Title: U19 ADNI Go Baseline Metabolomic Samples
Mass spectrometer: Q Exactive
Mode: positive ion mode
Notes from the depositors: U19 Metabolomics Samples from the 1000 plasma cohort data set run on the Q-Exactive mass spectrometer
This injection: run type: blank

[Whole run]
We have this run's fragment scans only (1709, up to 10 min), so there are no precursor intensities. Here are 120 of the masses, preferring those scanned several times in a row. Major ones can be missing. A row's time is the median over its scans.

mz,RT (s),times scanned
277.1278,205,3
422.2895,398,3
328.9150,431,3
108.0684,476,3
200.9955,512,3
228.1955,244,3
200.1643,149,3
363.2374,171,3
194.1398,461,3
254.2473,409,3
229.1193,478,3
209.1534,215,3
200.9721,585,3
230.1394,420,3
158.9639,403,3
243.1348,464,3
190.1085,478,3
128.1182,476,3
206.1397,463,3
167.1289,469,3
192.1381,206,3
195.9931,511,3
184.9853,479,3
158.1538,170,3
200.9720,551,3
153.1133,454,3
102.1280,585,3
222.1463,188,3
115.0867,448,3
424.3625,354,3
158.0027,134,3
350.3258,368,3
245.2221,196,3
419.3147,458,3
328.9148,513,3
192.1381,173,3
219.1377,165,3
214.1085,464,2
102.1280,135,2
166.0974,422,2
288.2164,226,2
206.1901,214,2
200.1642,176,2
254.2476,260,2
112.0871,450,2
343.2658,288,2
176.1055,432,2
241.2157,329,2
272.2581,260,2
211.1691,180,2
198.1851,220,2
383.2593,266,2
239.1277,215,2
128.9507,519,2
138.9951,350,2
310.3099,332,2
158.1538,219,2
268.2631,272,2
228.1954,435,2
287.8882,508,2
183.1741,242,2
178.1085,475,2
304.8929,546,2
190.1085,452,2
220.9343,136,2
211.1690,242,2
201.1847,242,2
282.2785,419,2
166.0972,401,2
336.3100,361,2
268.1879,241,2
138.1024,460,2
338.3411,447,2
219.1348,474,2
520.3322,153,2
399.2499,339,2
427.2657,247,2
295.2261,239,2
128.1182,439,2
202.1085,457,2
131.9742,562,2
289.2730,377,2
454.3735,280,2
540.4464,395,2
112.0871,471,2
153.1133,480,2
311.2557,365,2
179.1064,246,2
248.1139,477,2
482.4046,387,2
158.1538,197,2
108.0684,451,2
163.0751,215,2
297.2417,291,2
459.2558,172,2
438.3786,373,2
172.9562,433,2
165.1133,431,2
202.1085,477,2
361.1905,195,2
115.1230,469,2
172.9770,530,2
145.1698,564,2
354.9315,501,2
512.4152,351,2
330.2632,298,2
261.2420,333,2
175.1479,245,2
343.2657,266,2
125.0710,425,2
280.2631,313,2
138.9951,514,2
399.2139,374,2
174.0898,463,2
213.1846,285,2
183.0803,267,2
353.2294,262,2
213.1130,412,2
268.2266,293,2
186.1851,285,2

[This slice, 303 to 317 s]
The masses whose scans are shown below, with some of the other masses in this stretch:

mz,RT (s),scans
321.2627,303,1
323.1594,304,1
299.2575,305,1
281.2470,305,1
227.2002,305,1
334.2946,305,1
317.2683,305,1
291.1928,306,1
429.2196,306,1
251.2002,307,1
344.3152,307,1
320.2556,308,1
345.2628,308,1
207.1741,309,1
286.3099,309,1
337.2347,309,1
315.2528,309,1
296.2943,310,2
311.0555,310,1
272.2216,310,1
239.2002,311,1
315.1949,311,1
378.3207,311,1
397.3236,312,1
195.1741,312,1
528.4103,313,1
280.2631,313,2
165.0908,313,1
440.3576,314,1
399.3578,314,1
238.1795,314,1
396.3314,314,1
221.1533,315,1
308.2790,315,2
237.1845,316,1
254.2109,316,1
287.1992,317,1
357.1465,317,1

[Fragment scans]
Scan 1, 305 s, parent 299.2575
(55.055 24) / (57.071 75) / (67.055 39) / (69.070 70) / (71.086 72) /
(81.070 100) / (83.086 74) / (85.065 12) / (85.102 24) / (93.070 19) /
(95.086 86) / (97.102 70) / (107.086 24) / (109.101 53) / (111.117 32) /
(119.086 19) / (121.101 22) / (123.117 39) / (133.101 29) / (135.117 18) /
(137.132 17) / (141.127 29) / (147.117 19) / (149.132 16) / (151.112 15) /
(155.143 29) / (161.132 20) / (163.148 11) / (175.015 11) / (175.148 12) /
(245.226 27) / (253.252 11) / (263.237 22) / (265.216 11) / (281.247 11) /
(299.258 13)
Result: The ion is C18H35O3+. Class: Fatty Acyls.
Annotated peaks:
- 55.055: C4H7+
- 57.071: C4H9+
- 67.055: C5H7+
- 69.070: C5H9+
- 71.086: C5H11+
- 81.070: C6H9+
- 83.086: C6H11+
- 85.065: C5H9O+
- 85.102: C6H13+
- 93.070: C7H9+
- 95.086: C7H11+
- 97.102: C7H13+
- 107.086: C8H11+
- 109.101: C8H13+ (C10H22O3 lost)
- 111.117: C8H15+ (C10H20O3 lost)
- 119.086: C9H11+
- 121.101: C9H13+
- 123.117: C9H15+ (C9H20O3 lost)
- 133.101: C10H13+
- 135.117: C10H15+
- 137.132: C10H17+ (C8H18O3 lost)
- 141.127: C9H17O+ (C9H18O2 lost)
- 147.117: C11H15+
- 149.132: C11H17+
- 151.112: C10H15O+
- 155.143: C10H19O+ (C8H16O2 lost)
- 161.132: C12H17+
- 163.148: C12H19+
- 245.226: C18H29+ (3 H2O lost)
- 253.252: C17H33O+ (CH2O2 lost)
- 263.237: C18H31O+ (2 H2O lost)
- 265.216: C17H29O2+
- 281.247: C18H33O2+ (H2O lost)
- 299.258: C18H35O3+ (precursor)

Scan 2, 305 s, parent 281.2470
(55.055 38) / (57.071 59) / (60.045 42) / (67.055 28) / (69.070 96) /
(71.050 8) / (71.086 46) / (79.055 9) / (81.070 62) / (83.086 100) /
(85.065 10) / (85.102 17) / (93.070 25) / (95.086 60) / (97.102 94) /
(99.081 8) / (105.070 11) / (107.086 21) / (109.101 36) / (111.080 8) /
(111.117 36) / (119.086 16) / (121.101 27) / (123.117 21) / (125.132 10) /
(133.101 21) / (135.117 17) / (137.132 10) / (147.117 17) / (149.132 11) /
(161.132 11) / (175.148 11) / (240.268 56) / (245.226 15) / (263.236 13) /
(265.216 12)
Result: The ion is C18H33O2+. Class: Fatty Acyls.
Annotated peaks:
- 55.055: C4H7+
- 57.071: C4H9+
- 67.055: C5H7+
- 69.070: C5H9+
- 71.050: C4H7O+
- 71.086: C5H11+
- 79.055: C6H7+
- 81.070: C6H9+
- 83.086: C6H11+ (C12H22O2 lost)
- 85.065: C5H9O+ (C13H24O lost)
- 85.102: C6H13+ (C12H20O2 lost)
- 93.070: C7H9+ (C11H24O2 lost)
- 95.086: C7H11+ (C11H22O2 lost)
- 97.102: C7H13+ (C11H20O2 lost)
- 99.081: C6H11O+ (C12H22O lost)
- 105.070: C8H9+
- 107.086: C8H11+ (C10H22O2 lost)
- 109.101: C8H13+ (C10H20O2 lost)
- 111.080: C7H11O+ (C11H22O lost)
- 111.117: C8H15+ (C10H18O2 lost)
- 119.086: C9H11+
- 121.101: C9H13+ (C9H20O2 lost)
- 123.117: C9H15+ (C9H18O2 lost)
- 125.132: C9H17+ (C9H16O2 lost)
- 133.101: C10H13+
- 135.117: C10H15+ (C8H18O2 lost)
- 137.132: C10H17+ (C8H16O2 lost)
- 147.117: C11H15+
- 149.132: C11H17+ (C7H16O2 lost)
- 245.226: C18H29+ (2 H2O lost)
- 263.236: C18H31O+ (H2O lost)
- 265.216: C17H29O2+ (CH4 lost)

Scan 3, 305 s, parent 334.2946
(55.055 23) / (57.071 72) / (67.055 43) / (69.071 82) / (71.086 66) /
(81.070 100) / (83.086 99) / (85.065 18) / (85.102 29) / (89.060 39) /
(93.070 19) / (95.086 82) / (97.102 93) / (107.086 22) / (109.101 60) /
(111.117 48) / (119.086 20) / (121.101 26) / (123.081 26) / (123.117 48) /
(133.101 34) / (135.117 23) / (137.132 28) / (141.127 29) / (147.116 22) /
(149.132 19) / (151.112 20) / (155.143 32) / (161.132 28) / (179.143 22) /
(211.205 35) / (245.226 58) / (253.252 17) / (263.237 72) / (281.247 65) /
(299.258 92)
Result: Level 3: C18H36O4 | [M+NH4]+ | 9,10-Dihydroxystearic acid or isomer | CCCCCCCCC(O)C(O)CCCCCCCC(=O)O Lipid shorthand: FA 18:0;O2. Chain, branch and double-bond positions are not determined.
Annotated peaks:
- 55.055: C4H7+
- 57.071: C4H9+
- 67.055: C5H7+
- 69.071: C5H9+
- 71.086: C5H11+
- 81.070: C6H9+
- 83.086: C6H11+
- 95.086: C7H11+
- 97.102: C7H13+
- 109.101: C8H13+
- 245.226: C18H29+
- 263.237: C18H31O+
- 299.258: C18H35O3+ (H2O + NH3 lost)

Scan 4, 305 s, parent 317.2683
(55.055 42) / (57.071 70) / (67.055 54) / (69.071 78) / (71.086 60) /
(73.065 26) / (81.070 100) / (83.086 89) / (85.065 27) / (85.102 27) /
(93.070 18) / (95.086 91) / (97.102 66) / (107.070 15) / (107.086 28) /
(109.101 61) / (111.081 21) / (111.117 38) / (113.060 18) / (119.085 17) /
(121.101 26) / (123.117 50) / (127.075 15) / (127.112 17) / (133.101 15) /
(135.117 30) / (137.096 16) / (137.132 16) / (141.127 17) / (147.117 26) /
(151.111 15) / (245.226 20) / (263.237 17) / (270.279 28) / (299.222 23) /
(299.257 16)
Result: Comes out with scan 3, and the two masses fit one molecule, C18H36O4, as [M+NH4]+ there and [M+H]+ here. [M+H]+ of C18H36O4. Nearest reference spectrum 9,10-Dihydroxystearic acid, CCCCCCCCC(O)C(O)CCCCCCCC(=O)O; the fit is partial, so an isomer is as likely. In shorthand, FA 18:0;O2. The spectrum does not place double bonds or branches. Compound class: Fatty Acyls.
Annotated peaks:
- 55.055: C4H7+
- 57.071: C4H9+
- 67.055: C5H7+
- 69.071: C5H9+
- 71.086: C5H11+
- 81.070: C6H9+
- 83.086: C6H11+
- 95.086: C7H11+
- 97.102: C7H13+
- 109.101: C8H13+
- 263.237: C18H31O+ (3 H2O lost)

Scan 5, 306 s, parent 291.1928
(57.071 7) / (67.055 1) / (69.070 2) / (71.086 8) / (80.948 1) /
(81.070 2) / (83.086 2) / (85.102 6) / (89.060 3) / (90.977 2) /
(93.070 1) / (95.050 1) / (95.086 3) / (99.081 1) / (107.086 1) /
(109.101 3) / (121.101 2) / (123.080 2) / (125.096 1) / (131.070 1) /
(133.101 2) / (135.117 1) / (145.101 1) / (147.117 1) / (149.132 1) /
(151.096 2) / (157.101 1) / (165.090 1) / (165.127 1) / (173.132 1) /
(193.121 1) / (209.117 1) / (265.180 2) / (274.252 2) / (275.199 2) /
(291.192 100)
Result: Ion formula probably C16H28NaO3+.
Annotated peaks:
- 57.071: C4H9+
- 67.055: C5H7+
- 69.070: C5H9+
- 71.086: C5H11+
- 81.070: C6H9+
- 83.086: C6H11+
- 85.102: C6H13+
- 93.070: C7H9+ (C9H19NaO3 lost)
- 95.050: C6H7O+ (C10H21NaO2 lost)
- 95.086: C7H11+ (C9H17NaO3 lost)
- 99.081: C6H11O+ (C10H17NaO2 lost)
- 107.086: C8H11+ (C8H17NaO3 lost)
- 109.101: C8H13+ (C8H15NaO3 lost)
- 121.101: C9H13+ (C7H15NaO3 lost)
- 123.080: C8H11O+ (C8H17NaO2 lost)
- 125.096: C8H13O+ (C8H15NaO2 lost)
- 131.070: C6H11O3+ (C10H17Na lost)
- 133.101: C10H13+
- 135.117: C10H15+ (C6H13NaO3 lost)
- 145.101: C11H13+
- 147.117: C11H15+
- 149.132: C11H17+ (C5H11NaO3 lost)
- 157.101: C12H13+
- 165.127: C11H17O+ (C5H11NaO2 lost)
- 173.132: C13H17+
- 193.121: C10H18NaO2+ (C6H10O lost)
- 291.192: C16H28NaO3+ (precursor)

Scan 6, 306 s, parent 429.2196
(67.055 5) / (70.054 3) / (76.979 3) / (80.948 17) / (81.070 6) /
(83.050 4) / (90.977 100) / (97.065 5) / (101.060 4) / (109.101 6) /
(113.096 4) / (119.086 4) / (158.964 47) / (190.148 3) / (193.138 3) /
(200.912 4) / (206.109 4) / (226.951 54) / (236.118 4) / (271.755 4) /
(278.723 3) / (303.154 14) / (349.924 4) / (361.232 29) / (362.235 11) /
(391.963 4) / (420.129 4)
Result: By mass alone: 109.101 C8H13+, 81.070 C6H9+.

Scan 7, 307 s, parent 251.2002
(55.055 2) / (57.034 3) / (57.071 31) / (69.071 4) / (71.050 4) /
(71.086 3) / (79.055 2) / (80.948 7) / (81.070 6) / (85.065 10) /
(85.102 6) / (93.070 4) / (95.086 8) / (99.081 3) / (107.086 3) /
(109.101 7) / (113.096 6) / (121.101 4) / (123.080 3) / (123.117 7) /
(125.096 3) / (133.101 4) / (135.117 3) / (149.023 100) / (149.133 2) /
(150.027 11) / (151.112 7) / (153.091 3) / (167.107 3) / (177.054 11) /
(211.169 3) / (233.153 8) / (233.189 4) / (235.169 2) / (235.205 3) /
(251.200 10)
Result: Ion formula probably C16H27O2+. Much of the strong signal is not assigned to this ion.

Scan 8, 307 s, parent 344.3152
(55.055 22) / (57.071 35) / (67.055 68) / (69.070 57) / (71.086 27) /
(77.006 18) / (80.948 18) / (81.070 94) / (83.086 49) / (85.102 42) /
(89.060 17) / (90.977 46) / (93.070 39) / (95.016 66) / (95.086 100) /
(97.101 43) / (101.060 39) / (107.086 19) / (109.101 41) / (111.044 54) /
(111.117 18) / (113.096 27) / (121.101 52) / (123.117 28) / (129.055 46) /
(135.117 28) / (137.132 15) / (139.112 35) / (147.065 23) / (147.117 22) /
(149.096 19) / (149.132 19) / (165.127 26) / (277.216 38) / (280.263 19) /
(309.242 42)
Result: Ion formula probably C20H42NO3+.
Annotated peaks:
- 55.055: C4H7+
- 57.071: C4H9+
- 67.055: C5H7+
- 69.070: C5H9+
- 71.086: C5H11+
- 81.070: C6H9+
- 83.086: C6H11+
- 85.102: C6H13+
- 93.070: C7H9+
- 95.086: C7H11+
- 97.101: C7H13+
- 101.060: C5H9O2+
- 107.086: C8H11+
- 109.101: C8H13+
- 111.044: C6H7O2+
- 111.117: C8H15+
- 113.096: C7H13O+
- 121.101: C9H13+
- 123.117: C9H15+
- 129.055: C6H9O3+
- 135.117: C10H15+
- 137.132: C10H17+
- 139.112: C9H15O+
- 147.117: C11H15+
- 149.096: C10H13O+
- 149.132: C11H17+
- 165.127: C11H17O+
- 280.263: C18H34NO+

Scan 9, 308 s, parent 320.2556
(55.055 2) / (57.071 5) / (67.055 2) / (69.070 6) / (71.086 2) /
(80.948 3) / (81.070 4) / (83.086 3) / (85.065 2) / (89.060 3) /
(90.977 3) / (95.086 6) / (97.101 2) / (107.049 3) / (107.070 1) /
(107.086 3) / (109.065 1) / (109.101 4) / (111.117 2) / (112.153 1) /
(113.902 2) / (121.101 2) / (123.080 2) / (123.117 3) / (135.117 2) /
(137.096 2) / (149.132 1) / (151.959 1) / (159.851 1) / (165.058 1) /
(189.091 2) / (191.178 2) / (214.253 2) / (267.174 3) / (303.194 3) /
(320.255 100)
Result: By mass alone: 123.117 C9H15+, 111.117 C8H15+, 109.101 C8H13+, 109.065 C7H9O+, 107.086 C8H11+, 107.070 C4H11O3+, 107.049 C7H7O+, 97.101 C7H13+, 95.086 C7H11+, 89.060 C4H9O2+, 85.065 C5H9O+, 83.086 C6H11+, 81.070 C6H9+, 69.070 C5H9+, 67.055 C5H7+.

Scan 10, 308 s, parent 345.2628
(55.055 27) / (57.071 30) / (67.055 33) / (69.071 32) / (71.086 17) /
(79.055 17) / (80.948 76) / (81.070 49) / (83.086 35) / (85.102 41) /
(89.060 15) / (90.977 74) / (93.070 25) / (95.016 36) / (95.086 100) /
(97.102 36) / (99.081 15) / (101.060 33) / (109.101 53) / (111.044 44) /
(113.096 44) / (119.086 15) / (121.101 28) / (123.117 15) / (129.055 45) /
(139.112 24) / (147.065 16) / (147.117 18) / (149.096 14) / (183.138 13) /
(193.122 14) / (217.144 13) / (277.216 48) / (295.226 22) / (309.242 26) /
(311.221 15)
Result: C19H37O5+; most likely C19H36O5 as [M+H]+. No structure assigned.
Annotated peaks:
- 55.055: C4H7+
- 57.071: C4H9+
- 67.055: C5H7+
- 69.071: C5H9+
- 71.086: C5H11+
- 79.055: C6H7+
- 81.070: C6H9+
- 83.086: C6H11+
- 85.102: C6H13+
- 93.070: C7H9+
- 95.086: C7H11+
- 97.102: C7H13+
- 99.081: C6H11O+
- 101.060: C5H9O2+
- 109.101: C8H13+
- 111.044: C6H7O2+
- 113.096: C7H13O+
- 119.086: C9H11+
- 121.101: C9H13+
- 123.117: C9H15+
- 129.055: C6H9O3+
- 139.112: C9H15O+
- 147.065: C6H11O4+ (C13H26O lost)
- 147.117: C11H15+
- 149.096: C10H13O+
- 183.138: C11H19O2+ (C8H18O3 lost)
- 217.144: C11H21O4+ (C8H16O lost)
- 277.216: C18H29O2+
- 295.226: C18H31O3+

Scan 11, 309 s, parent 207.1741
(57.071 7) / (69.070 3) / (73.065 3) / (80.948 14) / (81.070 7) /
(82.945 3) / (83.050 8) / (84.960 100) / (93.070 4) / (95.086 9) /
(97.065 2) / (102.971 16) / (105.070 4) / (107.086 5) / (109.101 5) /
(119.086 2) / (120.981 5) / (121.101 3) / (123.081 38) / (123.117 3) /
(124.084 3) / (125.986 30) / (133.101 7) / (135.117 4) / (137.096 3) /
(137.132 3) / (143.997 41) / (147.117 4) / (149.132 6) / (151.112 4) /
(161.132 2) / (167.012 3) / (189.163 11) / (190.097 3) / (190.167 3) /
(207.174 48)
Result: The ion is C14H23O+. Much of the strong signal is not assigned to this ion.

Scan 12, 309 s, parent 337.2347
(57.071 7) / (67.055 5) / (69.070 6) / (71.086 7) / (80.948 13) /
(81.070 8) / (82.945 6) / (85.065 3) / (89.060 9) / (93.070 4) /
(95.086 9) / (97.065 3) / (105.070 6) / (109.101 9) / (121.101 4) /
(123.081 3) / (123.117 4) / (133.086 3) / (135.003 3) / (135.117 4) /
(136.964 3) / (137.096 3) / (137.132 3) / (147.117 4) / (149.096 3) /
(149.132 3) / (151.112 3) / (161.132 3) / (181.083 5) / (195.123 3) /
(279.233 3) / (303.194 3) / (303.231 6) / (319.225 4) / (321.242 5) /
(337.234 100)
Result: C18H34NaO4+; most likely C18H34O4 as [M+Na]+. No structure assigned. This ion alone may not settle the call.
Annotated peaks:
- 57.071: C4H9+
- 67.055: C5H7+
- 69.070: C5H9+
- 71.086: C5H11+
- 81.070: C6H9+
- 85.065: C5H9O+
- 93.070: C7H9+
- 95.086: C7H11+
- 97.065: C6H9O+
- 105.070: C8H9+
- 109.101: C8H13+
- 121.101: C9H13+
- 123.081: C8H11O+
- 123.117: C9H15+
- 135.117: C10H15+
- 137.096: C9H13O+
- 137.132: C10H17+
- 147.117: C11H15+
- 149.096: C10H13O+
- 149.132: C11H17+
- 151.112: C10H15O+
- 161.132: C12H17+
- 181.083: C8H14NaO3+ (C10H20O lost)
- 279.233: C18H31O2+
- 319.225: C18H32NaO3+ (H2O lost)
- 337.234: C18H34NaO4+ (precursor)

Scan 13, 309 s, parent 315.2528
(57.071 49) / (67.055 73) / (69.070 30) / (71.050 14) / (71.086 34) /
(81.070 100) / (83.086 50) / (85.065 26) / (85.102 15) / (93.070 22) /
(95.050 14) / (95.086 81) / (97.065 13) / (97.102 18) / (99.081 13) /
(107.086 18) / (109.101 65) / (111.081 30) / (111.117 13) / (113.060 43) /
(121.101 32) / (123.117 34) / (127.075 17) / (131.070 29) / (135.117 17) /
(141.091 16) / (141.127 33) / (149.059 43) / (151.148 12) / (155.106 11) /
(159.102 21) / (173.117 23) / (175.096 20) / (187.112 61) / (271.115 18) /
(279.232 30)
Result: Comes out with scan 12, and together they fit one molecule, C18H34O4, as [M+Na]+ there and [M+H]+ here. That would make the ion C18H35O4+.
Annotated peaks:
- 57.071: C4H9+
- 67.055: C5H7+
- 69.070: C5H9+
- 71.050: C4H7O+
- 71.086: C5H11+
- 81.070: C6H9+
- 83.086: C6H11+
- 85.065: C5H9O+
- 85.102: C6H13+
- 93.070: C7H9+
- 95.050: C6H7O+
- 95.086: C7H11+
- 97.065: C6H9O+
- 97.102: C7H13+
- 99.081: C6H11O+
- 107.086: C8H11+
- 109.101: C8H13+
- 111.081: C7H11O+
- 111.117: C8H15+
- 113.060: C6H9O2+
- 121.101: C9H13+
- 123.117: C9H15+ (C9H20O4 lost)
- 127.075: C7H11O2+ (C11H24O2 lost)
- 131.070: C6H11O3+ (C12H24O lost)
- 135.117: C10H15+
- 141.091: C8H13O2+ (C10H22O2 lost)
- 141.127: C9H17O+ (C9H18O3 lost)
- 151.148: C11H19+ (C7H16O4 lost)
- 155.106: C9H15O2+ (C9H20O2 lost)
- 159.102: C8H15O3+ (C10H20O lost)
- 173.117: C9H17O3+ (C9H18O lost)
- 175.096: C8H15O4+ (C10H20 lost)
- 279.232: C18H31O2+ (2 H2O lost)

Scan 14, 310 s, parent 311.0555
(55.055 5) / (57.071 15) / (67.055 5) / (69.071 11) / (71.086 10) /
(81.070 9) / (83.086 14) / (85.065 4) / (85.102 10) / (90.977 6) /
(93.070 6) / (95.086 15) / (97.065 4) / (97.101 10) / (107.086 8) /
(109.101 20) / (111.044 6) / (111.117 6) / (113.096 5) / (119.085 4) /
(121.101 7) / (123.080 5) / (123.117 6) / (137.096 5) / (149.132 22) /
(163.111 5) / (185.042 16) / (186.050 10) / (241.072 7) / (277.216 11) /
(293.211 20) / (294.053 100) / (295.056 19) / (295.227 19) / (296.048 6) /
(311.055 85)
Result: Ion formula probably C12H16NaO6S+.

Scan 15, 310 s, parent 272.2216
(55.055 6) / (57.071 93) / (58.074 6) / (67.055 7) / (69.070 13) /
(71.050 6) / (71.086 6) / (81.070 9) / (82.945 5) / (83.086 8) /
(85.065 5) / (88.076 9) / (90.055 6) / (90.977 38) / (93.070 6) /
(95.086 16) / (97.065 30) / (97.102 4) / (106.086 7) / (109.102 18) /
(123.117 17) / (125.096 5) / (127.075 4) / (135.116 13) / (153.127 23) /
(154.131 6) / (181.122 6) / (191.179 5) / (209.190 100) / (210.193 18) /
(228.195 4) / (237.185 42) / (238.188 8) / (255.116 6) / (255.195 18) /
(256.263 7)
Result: C15H30NO3+; most likely C15H26O3 as [M+NH4]+. No structure assigned.
Annotated peaks:
- 55.055: C4H7+
- 57.071: C4H9+
- 67.055: C5H7+
- 69.070: C5H9+
- 71.050: C4H7O+
- 71.086: C5H11+
- 81.070: C6H9+ (C9H21NO3 lost)
- 83.086: C6H11+ (C9H19NO3 lost)
- 85.065: C5H9O+ (C10H21NO2 lost)
- 93.070: C7H9+
- 95.086: C7H11+ (C8H19NO3 lost)
- 97.065: C6H9O+ (C9H21NO2 lost)
- 97.102: C7H13+ (C8H17NO3 lost)
- 109.102: C8H13+ (C7H17NO3 lost)
- 123.117: C9H15+ (C6H15NO3 lost)
- 125.096: C8H13O+ (C7H17NO2 lost)
- 127.075: C7H11O2+ (C8H19NO lost)
- 135.116: C10H15+
- 153.127: C10H17O+ (C5H13NO2 lost)
- 191.179: C14H23+
- 209.190: C14H25O+ (CH5NO2 lost)
- 228.195: C13H26NO2+ (C2H4O lost)
- 237.185: C15H25O2+ (H2O + NH3 lost)
- 255.195: C15H27O3+ (NH3 lost)

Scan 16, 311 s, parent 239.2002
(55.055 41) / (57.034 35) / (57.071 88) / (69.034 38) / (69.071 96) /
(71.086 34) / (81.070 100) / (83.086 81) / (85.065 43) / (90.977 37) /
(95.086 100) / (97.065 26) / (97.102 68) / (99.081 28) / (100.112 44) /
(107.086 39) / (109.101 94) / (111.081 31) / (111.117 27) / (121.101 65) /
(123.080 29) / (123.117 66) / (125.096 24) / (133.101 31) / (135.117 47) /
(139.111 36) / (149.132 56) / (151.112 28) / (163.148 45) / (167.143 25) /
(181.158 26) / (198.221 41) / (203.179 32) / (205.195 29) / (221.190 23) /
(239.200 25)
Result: The ion is C15H27O2+.
Annotated peaks:
- 55.055: C4H7+ (C11H20O2 lost)
- 57.034: C3H5O+ (C12H22O lost)
- 57.071: C4H9+ (C11H18O2 lost)
- 69.034: C4H5O+ (C11H22O lost)
- 69.071: C5H9+ (C10H18O2 lost)
- 71.086: C5H11+ (C10H16O2 lost)
- 81.070: C6H9+ (C9H18O2 lost)
- 83.086: C6H11+ (C9H16O2 lost)
- 85.065: C5H9O+ (C10H18O lost)
- 95.086: C7H11+ (C8H16O2 lost)
- 97.065: C6H9O+ (C9H18O lost)
- 97.102: C7H13+ (C8H14O2 lost)
- 99.081: C6H11O+ (C9H16O lost)
- 107.086: C8H11+ (C7H16O2 lost)
- 109.101: C8H13+ (C7H14O2 lost)
- 111.081: C7H11O+ (C8H16O lost)
- 111.117: C8H15+ (C7H12O2 lost)
- 121.101: C9H13+ (C6H14O2 lost)
- 123.080: C8H11O+ (C7H16O lost)
- 123.117: C9H15+ (C6H12O2 lost)
- 125.096: C8H13O+ (C7H14O lost)
- 135.117: C10H15+ (C5H12O2 lost)
- 139.111: C9H15O+ (C6H12O lost)
- 149.132: C11H17+ (C4H10O2 lost)
- 151.112: C10H15O+ (C5H12O lost)
- 163.148: C12H19+ (C3H8O2 lost)
- 167.143: C11H19O+ (C4H8O lost)
- 181.158: C12H21O+ (C3H6O lost)
- 203.179: C15H23+ (2 H2O lost)
- 221.190: C15H25O+ (H2O lost)
- 239.200: C15H27O2+ (precursor)

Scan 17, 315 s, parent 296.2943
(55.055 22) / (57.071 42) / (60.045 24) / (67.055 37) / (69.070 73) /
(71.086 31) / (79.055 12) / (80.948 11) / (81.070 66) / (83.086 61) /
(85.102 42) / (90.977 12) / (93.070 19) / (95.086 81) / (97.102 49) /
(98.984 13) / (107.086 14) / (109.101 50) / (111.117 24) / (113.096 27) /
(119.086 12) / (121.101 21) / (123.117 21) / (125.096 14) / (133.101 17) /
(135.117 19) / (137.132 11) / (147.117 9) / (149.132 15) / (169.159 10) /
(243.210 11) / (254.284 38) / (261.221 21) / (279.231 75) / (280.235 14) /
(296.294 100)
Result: The ion is C19H38NO+.
Annotated peaks:
- 55.055: C4H7+
- 57.071: C4H9+
- 60.045: C2H6NO+
- 67.055: C5H7+
- 69.070: C5H9+
- 71.086: C5H11+
- 79.055: C6H7+
- 81.070: C6H9+
- 83.086: C6H11+
- 85.102: C6H13+
- 93.070: C7H9+
- 95.086: C7H11+
- 97.102: C7H13+ (C12H25NO lost)
- 107.086: C8H11+
- 109.101: C8H13+ (C11H25NO lost)
- 111.117: C8H15+ (C11H23NO lost)
- 113.096: C7H13O+ (C12H25N lost)
- 119.086: C9H11+
- 121.101: C9H13+
- 123.117: C9H15+ (C10H23NO lost)
- 125.096: C8H13O+ (C11H25N lost)
- 133.101: C10H13+
- 135.117: C10H15+
- 137.132: C10H17+ (C9H21NO lost)
- 147.117: C11H15+
- 149.132: C11H17+
- 169.159: C11H21O+ (C8H17N lost)
- 254.284: C17H36N+ (C2H2O lost)
- 296.294: C19H38NO+ (precursor)

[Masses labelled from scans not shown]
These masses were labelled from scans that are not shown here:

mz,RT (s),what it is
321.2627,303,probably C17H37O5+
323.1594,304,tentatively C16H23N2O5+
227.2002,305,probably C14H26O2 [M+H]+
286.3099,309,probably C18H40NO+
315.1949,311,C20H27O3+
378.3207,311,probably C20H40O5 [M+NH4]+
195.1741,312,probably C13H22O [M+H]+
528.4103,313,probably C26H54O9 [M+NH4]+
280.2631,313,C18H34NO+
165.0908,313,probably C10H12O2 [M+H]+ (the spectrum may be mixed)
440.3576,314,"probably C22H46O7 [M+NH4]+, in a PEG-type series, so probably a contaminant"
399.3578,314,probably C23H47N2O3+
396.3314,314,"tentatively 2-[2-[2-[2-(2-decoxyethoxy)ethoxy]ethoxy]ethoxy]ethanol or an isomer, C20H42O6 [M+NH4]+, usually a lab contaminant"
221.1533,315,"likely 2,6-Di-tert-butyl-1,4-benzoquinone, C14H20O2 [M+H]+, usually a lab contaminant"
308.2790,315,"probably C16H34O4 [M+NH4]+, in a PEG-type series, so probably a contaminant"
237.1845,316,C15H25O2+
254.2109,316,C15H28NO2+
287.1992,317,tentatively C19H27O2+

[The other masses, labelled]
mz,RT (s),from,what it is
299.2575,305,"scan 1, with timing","probably [M+H-H2O]+ of the molecule that gives 317.2683 (tentatively 9,10-Dihydroxystearic acid or an isomer)"
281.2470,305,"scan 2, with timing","probably [M+H-2H2O]+ of the molecule that gives 317.2683 (tentatively 9,10-Dihydroxystearic acid or an isomer)"
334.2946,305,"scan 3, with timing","probably [M+NH4]+ of the molecule that gives 317.2683 (tentatively 9,10-Dihydroxystearic acid or an isomer)"
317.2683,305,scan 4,"tentatively 9,10-Dihydroxystearic acid or an isomer, C18H36O4 [M+H]+"
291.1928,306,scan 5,tentatively C16H28NaO3+
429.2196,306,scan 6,unlabelled
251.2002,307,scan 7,tentatively C16H27O2+ (the spectrum may be mixed)
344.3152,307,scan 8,tentatively C20H42NO3+
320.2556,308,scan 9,unlabelled
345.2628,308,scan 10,probably C19H36O5 [M+H]+
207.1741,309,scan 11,probably C14H23O+ (the spectrum may be mixed)
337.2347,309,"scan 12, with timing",probably [M+Na]+ of the molecule that gives 315.2528 (C18H34O4)
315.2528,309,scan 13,probably C18H34O4 [M+H]+
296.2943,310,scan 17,C19H38NO+
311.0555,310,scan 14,tentatively C12H16NaO6S+
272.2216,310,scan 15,probably C15H26O3 [M+NH4]+
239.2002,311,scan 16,C15H27O2+
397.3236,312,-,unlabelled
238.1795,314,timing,"probably [M+NH4]+ of the molecule that gives 221.1533 (likely 2,6-Di-tert-butyl-1,4-benzoquinone), usually a lab contaminant"
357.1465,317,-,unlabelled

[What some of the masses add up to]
- At 305 s, 4 masses probably come from one molecule, tentatively 9,10-Dihydroxystearic acid or an isomer (C18H36O4): 317.2683 [M+H]+, 334.2946 [M+NH4]+, 299.2575 [M+H-H2O]+ and 281.2470 [M+H-2H2O]+.
- At 309 s, 2 masses probably come from one molecule, C18H34O4: 315.2528 [M+H]+ and 337.2347 [M+Na]+.
- At 315 s, 2 masses probably come from one molecule, likely 2,6-Di-tert-butyl-1,4-benzoquinone (C14H20O2), usually a lab contaminant: 221.1533 [M+H]+ and 238.1795 [M+NH4]+.